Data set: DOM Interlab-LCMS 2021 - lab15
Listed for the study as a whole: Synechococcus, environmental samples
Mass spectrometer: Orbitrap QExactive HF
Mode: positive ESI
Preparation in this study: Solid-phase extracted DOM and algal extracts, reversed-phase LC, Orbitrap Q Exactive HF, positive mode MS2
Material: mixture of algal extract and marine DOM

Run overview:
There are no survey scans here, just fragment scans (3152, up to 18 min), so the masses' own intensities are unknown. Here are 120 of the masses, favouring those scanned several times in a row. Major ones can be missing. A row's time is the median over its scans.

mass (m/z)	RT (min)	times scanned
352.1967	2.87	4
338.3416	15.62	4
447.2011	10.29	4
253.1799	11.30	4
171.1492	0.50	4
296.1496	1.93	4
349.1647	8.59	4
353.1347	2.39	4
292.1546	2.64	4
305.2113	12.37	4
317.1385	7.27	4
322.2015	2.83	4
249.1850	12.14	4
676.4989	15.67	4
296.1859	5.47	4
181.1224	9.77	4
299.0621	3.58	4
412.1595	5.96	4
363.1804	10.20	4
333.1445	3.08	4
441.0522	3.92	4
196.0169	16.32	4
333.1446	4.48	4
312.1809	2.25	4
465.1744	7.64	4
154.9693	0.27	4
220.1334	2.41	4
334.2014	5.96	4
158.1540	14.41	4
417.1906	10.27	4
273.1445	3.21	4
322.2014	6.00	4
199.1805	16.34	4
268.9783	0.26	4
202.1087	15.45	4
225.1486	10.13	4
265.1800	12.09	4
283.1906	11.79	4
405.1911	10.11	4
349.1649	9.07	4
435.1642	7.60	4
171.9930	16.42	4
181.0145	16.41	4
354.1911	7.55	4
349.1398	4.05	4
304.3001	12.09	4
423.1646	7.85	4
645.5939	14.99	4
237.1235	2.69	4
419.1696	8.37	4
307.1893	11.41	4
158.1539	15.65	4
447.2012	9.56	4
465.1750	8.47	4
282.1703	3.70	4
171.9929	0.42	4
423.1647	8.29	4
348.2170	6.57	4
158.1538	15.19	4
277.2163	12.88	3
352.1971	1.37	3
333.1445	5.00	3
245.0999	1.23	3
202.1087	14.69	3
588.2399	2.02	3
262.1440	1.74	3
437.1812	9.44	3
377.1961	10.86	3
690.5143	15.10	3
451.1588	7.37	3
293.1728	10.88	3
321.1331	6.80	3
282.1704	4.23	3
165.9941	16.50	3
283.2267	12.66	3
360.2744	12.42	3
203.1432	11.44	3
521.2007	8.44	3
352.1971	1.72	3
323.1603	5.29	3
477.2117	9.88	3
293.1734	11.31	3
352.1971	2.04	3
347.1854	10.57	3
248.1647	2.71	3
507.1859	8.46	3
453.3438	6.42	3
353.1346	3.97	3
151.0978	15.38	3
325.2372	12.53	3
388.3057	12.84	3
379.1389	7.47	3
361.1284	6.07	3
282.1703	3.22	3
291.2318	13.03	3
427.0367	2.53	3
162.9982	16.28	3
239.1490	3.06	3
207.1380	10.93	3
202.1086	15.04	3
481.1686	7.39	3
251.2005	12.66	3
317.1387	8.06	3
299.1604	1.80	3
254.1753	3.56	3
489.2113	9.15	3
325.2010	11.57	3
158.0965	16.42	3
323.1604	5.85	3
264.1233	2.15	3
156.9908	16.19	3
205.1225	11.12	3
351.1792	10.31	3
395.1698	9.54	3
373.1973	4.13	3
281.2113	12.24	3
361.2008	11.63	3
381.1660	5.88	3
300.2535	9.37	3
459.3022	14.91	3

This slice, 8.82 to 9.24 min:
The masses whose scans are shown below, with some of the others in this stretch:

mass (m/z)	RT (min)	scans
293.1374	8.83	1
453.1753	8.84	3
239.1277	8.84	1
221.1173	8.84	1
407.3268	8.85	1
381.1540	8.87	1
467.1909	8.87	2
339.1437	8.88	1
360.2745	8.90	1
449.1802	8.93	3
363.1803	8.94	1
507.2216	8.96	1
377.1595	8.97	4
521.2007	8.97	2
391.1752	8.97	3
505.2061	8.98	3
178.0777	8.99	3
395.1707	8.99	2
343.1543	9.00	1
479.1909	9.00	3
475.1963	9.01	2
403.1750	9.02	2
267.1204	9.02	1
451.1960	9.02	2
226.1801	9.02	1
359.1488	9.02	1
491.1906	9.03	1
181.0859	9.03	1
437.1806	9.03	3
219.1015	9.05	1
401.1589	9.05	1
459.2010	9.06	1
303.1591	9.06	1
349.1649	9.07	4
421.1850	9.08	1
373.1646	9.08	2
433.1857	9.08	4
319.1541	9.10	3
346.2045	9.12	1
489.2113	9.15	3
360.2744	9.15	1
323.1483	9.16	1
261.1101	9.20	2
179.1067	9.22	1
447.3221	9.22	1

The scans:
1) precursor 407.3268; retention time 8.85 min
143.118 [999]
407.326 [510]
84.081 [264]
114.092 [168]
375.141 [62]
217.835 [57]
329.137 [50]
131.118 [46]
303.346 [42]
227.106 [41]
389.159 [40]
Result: Ion formula probably C24H43N2O3+. Estimated probability 0.82.
Assigned peaks: 407.326 C24H43N2O3+ precursor; 143.118 C7H15N2O+; 131.118 C6H15N2O+; 114.092 C6H12NO+; 84.081 C5H10N+

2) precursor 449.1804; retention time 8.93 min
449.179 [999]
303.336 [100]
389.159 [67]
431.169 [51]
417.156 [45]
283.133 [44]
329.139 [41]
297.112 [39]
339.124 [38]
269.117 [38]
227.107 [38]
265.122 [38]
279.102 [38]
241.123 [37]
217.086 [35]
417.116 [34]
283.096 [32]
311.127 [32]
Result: Mass differences fit CH4O to 417.156, C6H12O6 to 269.117.

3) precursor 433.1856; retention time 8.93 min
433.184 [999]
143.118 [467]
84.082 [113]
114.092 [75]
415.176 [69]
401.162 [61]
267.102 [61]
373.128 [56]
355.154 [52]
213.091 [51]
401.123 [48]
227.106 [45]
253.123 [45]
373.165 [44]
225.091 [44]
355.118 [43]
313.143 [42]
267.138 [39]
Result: Mass differences fit H2O to 415.176. Fragments with one fitting formula: 143.118 C7H15N2O+, 114.092 C6H12NO+.

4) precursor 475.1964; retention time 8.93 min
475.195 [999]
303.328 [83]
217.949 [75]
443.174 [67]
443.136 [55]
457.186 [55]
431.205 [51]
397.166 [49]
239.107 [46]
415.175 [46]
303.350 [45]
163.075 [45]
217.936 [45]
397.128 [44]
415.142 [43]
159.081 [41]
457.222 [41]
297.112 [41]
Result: Ion formula probably C25H31O9+. Estimated probability 0.69.
Assigned peaks: 475.195 C25H31O9+ precursor; 457.186 C25H29O8+ loss of H2O; 415.175 C23H27O7+ loss of C2H4O2; 397.166 C23H25O6+ loss of C2H6O3; 297.112 C18H17O4+ loss of C7H14O5; 239.107 C16H15O2+; 163.075 C10H11O2+; 159.081 C11H11O+

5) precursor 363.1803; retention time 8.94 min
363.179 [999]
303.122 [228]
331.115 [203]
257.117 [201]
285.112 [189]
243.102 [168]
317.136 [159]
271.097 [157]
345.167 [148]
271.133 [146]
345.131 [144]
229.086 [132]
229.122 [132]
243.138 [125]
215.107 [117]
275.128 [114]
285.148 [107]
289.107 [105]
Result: Ion C20H27O6+, likely [M+H]+ of C20H26O6; structure open. Estimated probability 0.83.
Assigned peaks: 363.179 C20H27O6+ precursor; 289.107 C16H17O5+ loss of C4H10O; 285.148 C18H21O3+ loss of C2H6O3; 285.112 C17H17O4+; 275.128 C16H19O4+ loss of C4H8O2; 271.133 C17H19O3+ loss of C3H8O3; 257.117 C16H17O3+ loss of C4H10O3; 243.138 C16H19O2+ loss of C4H8O4; 243.102 C15H15O3+ loss of C5H12O3; 229.122 C15H17O2+ loss of C5H10O4; 229.086 C14H13O3+ loss of C6H14O3; 215.107 C14H15O2+ loss of C6H12O4

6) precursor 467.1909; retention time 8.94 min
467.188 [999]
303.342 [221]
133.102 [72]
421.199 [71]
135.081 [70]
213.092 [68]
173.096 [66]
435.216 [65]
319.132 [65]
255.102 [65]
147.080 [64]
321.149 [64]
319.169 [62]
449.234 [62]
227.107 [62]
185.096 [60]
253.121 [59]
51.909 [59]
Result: Fragments with one fitting formula: 173.096 C12H13O+, 135.081 C9H11O+, 133.102 C10H13+.

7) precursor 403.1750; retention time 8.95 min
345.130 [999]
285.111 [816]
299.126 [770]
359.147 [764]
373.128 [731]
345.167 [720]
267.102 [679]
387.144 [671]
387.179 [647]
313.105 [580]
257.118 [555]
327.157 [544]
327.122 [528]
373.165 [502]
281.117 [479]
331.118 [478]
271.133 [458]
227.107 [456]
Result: Ion formula probably C22H27O7+. Estimated probability 0.67.
Assigned peaks: 387.144 C21H23O7+ loss of CH4; 373.165 C21H25O6+ loss of CH2O; 373.128 C20H21O7+ loss of C2H6; 331.118 C18H19O6+ loss of C4H8O; 281.117 C18H17O3+ loss of C4H10O4; 271.133 C17H19O3+ loss of C5H8O4; 267.102 C17H15O3+ loss of C5H12O4; 257.118 C16H17O3+ loss of C6H10O4; 227.107 C15H15O2+ loss of C7H12O5

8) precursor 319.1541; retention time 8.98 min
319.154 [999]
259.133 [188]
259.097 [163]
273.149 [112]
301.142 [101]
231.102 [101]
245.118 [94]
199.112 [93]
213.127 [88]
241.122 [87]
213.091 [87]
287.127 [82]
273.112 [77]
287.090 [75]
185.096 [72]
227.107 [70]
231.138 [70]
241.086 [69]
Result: Composition C18H23O5+; not identified further. Estimated probability 0.98.
Assigned peaks: 319.154 C18H23O5+ precursor; 273.149 C17H21O3+ loss of CH2O2; 273.112 C16H17O4+ loss of C2H6O; 259.133 C16H19O3+ loss of C2H4O2; 259.097 C15H15O4+ loss of C3H8O; 245.118 C15H17O3+ loss of C3H6O2; 241.122 C16H17O2+ loss of C2H6O3; 241.086 C15H13O3+; 231.138 C15H19O2+ loss of C3H4O3; 231.102 C14H15O3+ loss of C4H8O2; 227.107 C15H15O2+ loss of C3H8O3; 213.127 C15H17O+ loss of C3H6O4; 213.091 C14H13O2+ loss of C4H10O3; 199.112 C14H15O+ loss of C4H8O4; 185.096 C13H13O+ loss of C5H10O4

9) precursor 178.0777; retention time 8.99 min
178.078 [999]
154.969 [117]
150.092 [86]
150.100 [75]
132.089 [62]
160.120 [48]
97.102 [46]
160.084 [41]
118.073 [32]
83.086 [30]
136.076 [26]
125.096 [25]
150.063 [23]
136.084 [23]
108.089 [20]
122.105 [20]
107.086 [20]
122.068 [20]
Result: No confident match or formula.

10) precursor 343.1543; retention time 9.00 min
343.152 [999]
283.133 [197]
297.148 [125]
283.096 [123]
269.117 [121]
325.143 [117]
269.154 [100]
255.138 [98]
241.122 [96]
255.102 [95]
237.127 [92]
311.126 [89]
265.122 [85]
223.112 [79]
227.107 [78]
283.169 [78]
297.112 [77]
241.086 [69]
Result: Mass differences fit C2H6O to 297.112, C2H4O2 to 283.133, C2H2O3 to 269.154.

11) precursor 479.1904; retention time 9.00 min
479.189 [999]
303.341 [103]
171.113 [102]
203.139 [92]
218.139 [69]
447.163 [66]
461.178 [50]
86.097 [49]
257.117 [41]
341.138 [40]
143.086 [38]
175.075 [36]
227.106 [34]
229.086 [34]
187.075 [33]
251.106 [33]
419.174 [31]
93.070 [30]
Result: Fragments with one fitting formula: 171.113 C8H15N2O2+, 143.086 C11H11+, 93.070 C7H9+, 86.097 C5H12N+. Commonly read as 86.097 (leucine or isoleucine immonium), though other structures fit.

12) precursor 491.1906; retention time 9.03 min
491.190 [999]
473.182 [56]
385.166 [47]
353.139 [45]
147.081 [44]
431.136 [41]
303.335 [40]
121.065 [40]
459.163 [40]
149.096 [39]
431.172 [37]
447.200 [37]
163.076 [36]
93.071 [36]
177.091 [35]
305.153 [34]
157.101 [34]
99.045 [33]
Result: Ion formula probably C25H31O10+. Estimated probability 0.57.
Assigned peaks: 491.190 C25H31O10+ precursor; 473.182 C25H29O9+ loss of H2O; 431.172 C23H27O8+ loss of C2H4O2; 385.166 C22H25O6+ loss of C3H6O4; 353.139 C21H21O5+ loss of C4H10O5; 177.091 C11H13O2+; 163.076 C10H11O2+; 157.101 C12H13+; 149.096 C10H13O+; 147.081 C10H11O+; 121.065 C8H9O+; 99.045 C5H7O2+; 93.071 C7H9+

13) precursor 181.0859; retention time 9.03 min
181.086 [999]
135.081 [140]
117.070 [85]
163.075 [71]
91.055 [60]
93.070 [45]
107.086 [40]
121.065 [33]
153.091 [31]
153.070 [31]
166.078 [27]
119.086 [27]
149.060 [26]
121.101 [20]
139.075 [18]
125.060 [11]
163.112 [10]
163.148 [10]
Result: Composition C10H13O3+; not identified further. Estimated probability 1.00.
Assigned peaks: 181.086 C10H13O3+ precursor; 163.075 C10H11O2+ loss of H2O; 153.091 C9H13O2+ loss of CO; 149.060 C9H9O2+ loss of CH4O; 139.075 C8H11O2+ loss of C2H2O; 135.081 C9H11O+ loss of CH2O2; 125.060 C7H9O2+ loss of C3H4O; 121.065 C8H9O+ loss of C2H4O2; 119.086 C9H11+ loss of CH2O3; 117.070 C9H9+ loss of CH2O2 + H2O; 107.086 C8H11+ loss of C2H2O3; 93.070 C7H9+ loss of C3H4O3; 91.055 C7H7+ loss of C3H6O3

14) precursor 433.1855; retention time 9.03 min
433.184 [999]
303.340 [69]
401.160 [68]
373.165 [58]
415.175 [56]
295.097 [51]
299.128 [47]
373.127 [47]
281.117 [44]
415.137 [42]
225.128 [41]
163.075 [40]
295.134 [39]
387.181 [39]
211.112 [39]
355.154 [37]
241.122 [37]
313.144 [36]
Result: Ion C23H29O8+, likely [M+H]+ of C23H28O8; structure open. Estimated probability 0.85.
Assigned peaks: 433.184 C23H29O8+ precursor; 401.160 C22H25O7+ loss of CH4O; 387.181 C22H27O6+ loss of CH2O2; 373.165 C21H25O6+ loss of C2H4O2; 355.154 C21H23O5+ loss of C2H6O3; 313.144 C19H21O4+ loss of C4H8O4; 299.128 C18H19O4+ loss of C5H10O4; 295.134 C19H19O3+ loss of C4H10O5; 281.117 C18H17O3+ loss of C5H12O5; 241.122 C16H17O2+ loss of C7H12O6; 225.128 C16H17O+; 211.112 C15H15O+; 163.075 C10H11O2+
Chance of each structure for C23H28O8 [M+H]+: Salvinorin A, COC(=O)C1CC(OC(C)=O)C(=O)C2C1(C)CCC1C(=O)OC(c3ccoc3)CC12C 0.45; CCC12CCC3C(=O)OC(c4ccoc4)CC3C1C(=O)C(OC(C)=O)CC2C(=O)OC 0.03; not listed 0.52

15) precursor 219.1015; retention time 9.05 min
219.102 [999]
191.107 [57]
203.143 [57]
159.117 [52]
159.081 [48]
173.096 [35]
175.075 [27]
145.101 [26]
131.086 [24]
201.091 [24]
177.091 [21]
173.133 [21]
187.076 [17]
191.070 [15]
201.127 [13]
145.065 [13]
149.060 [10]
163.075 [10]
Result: Composition C13H15O3+; not identified further. Estimated probability 1.00.
Assigned peaks: 219.102 C13H15O3+ precursor; 201.091 C13H13O2+ loss of H2O; 191.107 C12H15O2+ loss of CO; 191.070 C11H11O3+ loss of C2H4; 187.076 C12H11O2+ loss of CH4O; 177.091 C11H13O2+ loss of C2H2O; 175.075 C11H11O2+ loss of C2H4O; 173.096 C12H13O+ loss of CH2O2; 163.075 C10H11O2+ loss of C3H4O; 159.081 C11H11O+ loss of C2H4O2; 149.060 C9H9O2+ loss of C4H6O; 145.101 C11H13+ loss of C2H2O3; 145.065 C10H9O+ loss of C3H6O2; 131.086 C10H11+ loss of C3H4O3

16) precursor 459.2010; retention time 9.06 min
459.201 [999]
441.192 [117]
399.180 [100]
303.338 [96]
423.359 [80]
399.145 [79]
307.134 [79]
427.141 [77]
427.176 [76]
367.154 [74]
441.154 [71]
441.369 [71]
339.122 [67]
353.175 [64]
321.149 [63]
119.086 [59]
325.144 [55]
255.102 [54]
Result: Ion formula probably C25H31O8+. Estimated probability 0.81.
Assigned peaks: 459.201 C25H31O8+ precursor; 441.192 C25H29O7+ loss of H2O; 427.176 C24H27O7+ loss of CH4O; 399.180 C23H27O6+ loss of C2H4O2; 399.145 C22H23O7+ loss of C3H8O; 367.154 C22H23O5+ loss of C3H8O3; 353.175 C22H25O4+ loss of C3H6O4; 325.144 C20H21O4+ loss of C5H10O4; 321.149 C21H21O3+ loss of C4H10O5; 307.134 C20H19O3+ loss of C5H12O5; 255.102 C16H15O3+; 119.086 C9H11+

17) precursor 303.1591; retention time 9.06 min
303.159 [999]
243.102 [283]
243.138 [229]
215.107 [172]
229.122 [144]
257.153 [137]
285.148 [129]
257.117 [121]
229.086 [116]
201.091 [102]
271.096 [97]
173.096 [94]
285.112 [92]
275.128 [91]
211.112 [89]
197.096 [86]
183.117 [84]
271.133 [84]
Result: Composition C18H23O4+; not identified further. Estimated probability 0.99.
Assigned peaks: 303.159 C18H23O4+ precursor; 285.148 C18H21O3+ loss of H2O; 275.128 C16H19O4+ loss of C2H4; 271.133 C17H19O3+ loss of CH4O; 257.153 C17H21O2+ loss of CH2O2; 257.117 C16H17O3+ loss of C2H6O; 243.138 C16H19O2+ loss of C2H4O2; 243.102 C15H15O3+ loss of C3H8O; 229.122 C15H17O2+ loss of C3H6O2; 229.086 C14H13O3+ loss of C4H10O; 215.107 C14H15O2+ loss of C4H8O2; 211.112 C15H15O+ loss of C3H8O3; 201.091 C13H13O2+ loss of C5H10O2; 197.096 C14H13O+ loss of C4H10O3; 183.117 C14H15+ loss of C4H8O4; 173.096 C12H13O+ loss of C6H10O3

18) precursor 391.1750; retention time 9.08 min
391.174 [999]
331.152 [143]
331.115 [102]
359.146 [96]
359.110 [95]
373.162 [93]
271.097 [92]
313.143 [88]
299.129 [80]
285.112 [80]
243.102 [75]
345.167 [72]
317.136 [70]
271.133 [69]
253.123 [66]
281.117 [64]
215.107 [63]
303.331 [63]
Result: Ion C21H27O7+, likely [M+H]+ of C21H26O7; structure open. A better scan would help confirm this. Estimated probability 0.83.
Assigned peaks: 391.174 C21H27O7+ precursor; 299.129 C18H19O4+ loss of C3H8O3; 285.112 C17H17O4+ loss of C4H10O3; 281.117 C18H17O3+; 271.133 C17H19O3+ loss of C4H8O4; 271.097 C16H15O4+ loss of C5H12O3; 253.123 C17H17O2+ loss of C4H10O5; 243.102 C15H15O3+ loss of C6H12O4; 215.107 C14H15O2+ loss of C7H12O5
Chance of each structure for C21H26O7 [M+H]+: Salvinorin B, COC(=O)C1CC(O)C(=O)C2C1(C)CCC1C(=O)OC(c3ccoc3)CC12C 0.41; COC1C(=O)C=C(C)C2CC3OC(=O)CC4C(C)C(=O)C5(O)OCC34C5C21C 0.03; not listed 0.56

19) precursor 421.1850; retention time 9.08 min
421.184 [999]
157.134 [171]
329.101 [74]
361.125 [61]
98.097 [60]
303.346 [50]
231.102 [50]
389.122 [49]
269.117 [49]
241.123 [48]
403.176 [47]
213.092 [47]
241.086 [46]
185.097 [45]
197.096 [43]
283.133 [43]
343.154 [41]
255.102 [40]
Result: Mass differences fit H2O to 403.176, C6H12O6 to 241.123. Fragments with one fitting formula: 157.134 C8H17N2O+, 98.097 C6H12N+.

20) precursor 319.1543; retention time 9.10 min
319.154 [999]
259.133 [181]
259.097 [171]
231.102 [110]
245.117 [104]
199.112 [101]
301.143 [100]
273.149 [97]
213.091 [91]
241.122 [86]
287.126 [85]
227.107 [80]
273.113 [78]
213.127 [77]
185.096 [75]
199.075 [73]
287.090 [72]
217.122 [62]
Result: Composition C18H23O5+; not identified further. Estimated probability 0.99.
Assigned peaks: 319.154 C18H23O5+ precursor; 273.149 C17H21O3+ loss of CH2O2; 273.113 C16H17O4+ loss of C2H6O; 259.133 C16H19O3+ loss of C2H4O2; 259.097 C15H15O4+ loss of C3H8O; 245.117 C15H17O3+ loss of C3H6O2; 241.122 C16H17O2+ loss of C2H6O3; 231.102 C14H15O3+ loss of C4H8O2; 227.107 C15H15O2+ loss of C3H8O3; 217.122 C14H17O2+ loss of C4H6O3; 213.127 C15H17O+ loss of C3H6O4; 213.091 C14H13O2+ loss of C4H10O3; 199.112 C14H15O+ loss of C4H8O4; 199.075 C13H11O2+ loss of C5H12O3; 185.096 C13H13O+ loss of C5H10O4

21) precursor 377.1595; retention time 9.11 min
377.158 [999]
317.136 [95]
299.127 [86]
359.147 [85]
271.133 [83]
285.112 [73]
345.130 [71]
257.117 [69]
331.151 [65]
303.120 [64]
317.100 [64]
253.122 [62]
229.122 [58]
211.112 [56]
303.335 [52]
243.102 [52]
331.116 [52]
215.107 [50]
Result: Ion C20H25O7+, likely [M+H]+ of C20H24O7; structure open. Estimated probability 0.74.
Assigned peaks: 377.158 C20H25O7+ precursor; 285.112 C17H17O4+ loss of C3H8O3; 271.133 C17H19O3+ loss of C3H6O4; 257.117 C16H17O3+ loss of C4H8O4; 243.102 C15H15O3+ loss of C5H10O4; 229.122 C15H17O2+ loss of C5H8O5; 215.107 C14H15O2+ loss of C6H10O5; 211.112 C15H15O+ loss of C5H10O6

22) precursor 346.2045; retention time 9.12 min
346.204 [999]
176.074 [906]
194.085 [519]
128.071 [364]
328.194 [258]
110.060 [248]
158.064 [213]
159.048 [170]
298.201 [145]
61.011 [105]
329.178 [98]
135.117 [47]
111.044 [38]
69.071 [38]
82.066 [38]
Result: Ion formula probably C17H32NO4S+. Estimated probability 0.87.
Assigned peaks: 346.204 C17H32NO4S+ precursor; 329.178 C17H29O4S+ loss of NH3; 328.194 C17H30NO3S+ loss of H2O; 298.201 C16H28NO4+ loss of CH4S; 194.085 C7H16NO3S+ loss of C10H16O; 176.074 C7H14NO2S+ loss of C10H18O2; 159.048 C7H11O2S+ loss of C10H21NO2; 158.064 C7H12NOS+ loss of C10H20O3; 135.117 C10H15+; 128.071 C6H10NO2+; 111.044 C6H7O2+; 110.060 C6H8NO+; 82.066 C5H8N+; 69.071 C5H9+; 61.011 C2H5S+

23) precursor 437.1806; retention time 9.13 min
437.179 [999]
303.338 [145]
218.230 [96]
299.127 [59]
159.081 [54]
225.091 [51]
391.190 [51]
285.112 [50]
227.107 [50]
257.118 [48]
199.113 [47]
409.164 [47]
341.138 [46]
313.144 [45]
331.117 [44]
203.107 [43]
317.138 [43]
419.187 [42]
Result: Mass differences fit C6H12O6 to 257.118.

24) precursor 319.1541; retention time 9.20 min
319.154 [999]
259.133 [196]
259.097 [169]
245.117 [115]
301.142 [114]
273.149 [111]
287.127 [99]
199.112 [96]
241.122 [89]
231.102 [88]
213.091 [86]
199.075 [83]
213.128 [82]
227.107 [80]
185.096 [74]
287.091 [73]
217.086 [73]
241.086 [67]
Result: Composition C18H23O5+; not identified further. Estimated probability 0.99.
Assigned peaks: 319.154 C18H23O5+ precursor; 273.149 C17H21O3+ loss of CH2O2; 259.133 C16H19O3+ loss of C2H4O2; 259.097 C15H15O4+ loss of C3H8O; 245.117 C15H17O3+ loss of C3H6O2; 241.122 C16H17O2+ loss of C2H6O3; 241.086 C15H13O3+; 231.102 C14H15O3+ loss of C4H8O2; 227.107 C15H15O2+ loss of C3H8O3; 217.086 C13H13O3+ loss of C5H10O2; 213.128 C15H17O+ loss of C3H6O4; 213.091 C14H13O2+ loss of C4H10O3; 199.112 C14H15O+ loss of C4H8O4; 199.075 C13H11O2+ loss of C5H12O3; 185.096 C13H13O+ loss of C5H10O4

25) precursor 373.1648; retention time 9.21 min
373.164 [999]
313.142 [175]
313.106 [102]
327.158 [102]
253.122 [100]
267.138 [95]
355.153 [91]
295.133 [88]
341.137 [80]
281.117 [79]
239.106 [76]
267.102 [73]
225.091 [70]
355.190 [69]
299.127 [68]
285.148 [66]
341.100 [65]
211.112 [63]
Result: Ion formula probably C21H25O6+. Estimated probability 0.88.
Assigned peaks: 373.164 C21H25O6+ precursor; 295.133 C19H19O3+ loss of C2H6O3; 285.148 C18H21O3+ loss of C3H4O3; 281.117 C18H17O3+ loss of C3H8O3; 267.138 C18H19O2+ loss of C3H6O4; 267.102 C17H15O3+ loss of C4H10O3; 253.122 C17H17O2+ loss of C4H8O4; 239.106 C16H15O2+ loss of C5H10O4; 225.091 C15H13O2+ loss of C6H12O4; 211.112 C15H15O+ loss of C6H10O5

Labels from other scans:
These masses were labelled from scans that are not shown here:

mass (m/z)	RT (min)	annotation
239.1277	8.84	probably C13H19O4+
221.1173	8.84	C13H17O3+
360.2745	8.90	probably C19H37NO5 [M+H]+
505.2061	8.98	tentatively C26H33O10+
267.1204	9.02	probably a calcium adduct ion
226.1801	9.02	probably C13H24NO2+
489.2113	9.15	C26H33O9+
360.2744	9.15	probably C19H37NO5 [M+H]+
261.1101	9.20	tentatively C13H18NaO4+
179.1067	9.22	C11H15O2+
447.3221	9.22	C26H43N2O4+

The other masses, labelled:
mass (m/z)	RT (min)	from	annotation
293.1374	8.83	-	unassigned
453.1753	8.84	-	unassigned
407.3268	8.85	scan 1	tentatively C24H43N2O3+
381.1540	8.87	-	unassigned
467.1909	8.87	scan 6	unassigned
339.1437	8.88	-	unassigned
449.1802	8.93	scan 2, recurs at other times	unassigned (perhaps background, or a peak's tail)
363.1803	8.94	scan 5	probably C20H26O6 [M+H]+
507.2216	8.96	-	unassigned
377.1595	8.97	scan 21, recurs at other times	probably C20H24O7 [M+H]+ (perhaps background, or a peak's tail)
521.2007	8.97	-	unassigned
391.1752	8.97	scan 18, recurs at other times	probably C21H26O7 [M+H]+ (perhaps background, or a peak's tail)
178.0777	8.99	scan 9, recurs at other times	unassigned (perhaps background, or a peak's tail)
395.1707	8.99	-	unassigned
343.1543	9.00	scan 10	unassigned
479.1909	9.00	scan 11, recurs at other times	unassigned (perhaps background, or a peak's tail)
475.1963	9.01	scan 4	tentatively C25H31O9+
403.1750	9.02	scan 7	tentatively C22H27O7+
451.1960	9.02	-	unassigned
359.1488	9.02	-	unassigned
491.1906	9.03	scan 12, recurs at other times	tentatively C25H31O10+ (perhaps background, or a peak's tail)
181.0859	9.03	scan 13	C10H13O3+
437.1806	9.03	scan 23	unassigned
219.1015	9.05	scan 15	C13H15O3+
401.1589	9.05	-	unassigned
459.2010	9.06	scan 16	tentatively C25H31O8+
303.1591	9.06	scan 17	C18H23O4+
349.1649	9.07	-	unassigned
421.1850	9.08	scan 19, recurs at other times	unassigned (perhaps background, or a peak's tail)
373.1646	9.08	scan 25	tentatively C21H25O6+
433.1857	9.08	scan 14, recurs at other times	probably C23H28O8 [M+H]+ (perhaps background, or a peak's tail)
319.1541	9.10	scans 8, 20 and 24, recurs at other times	C18H23O5+ (perhaps background, or a peak's tail)
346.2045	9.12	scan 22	tentatively C17H32NO4S+
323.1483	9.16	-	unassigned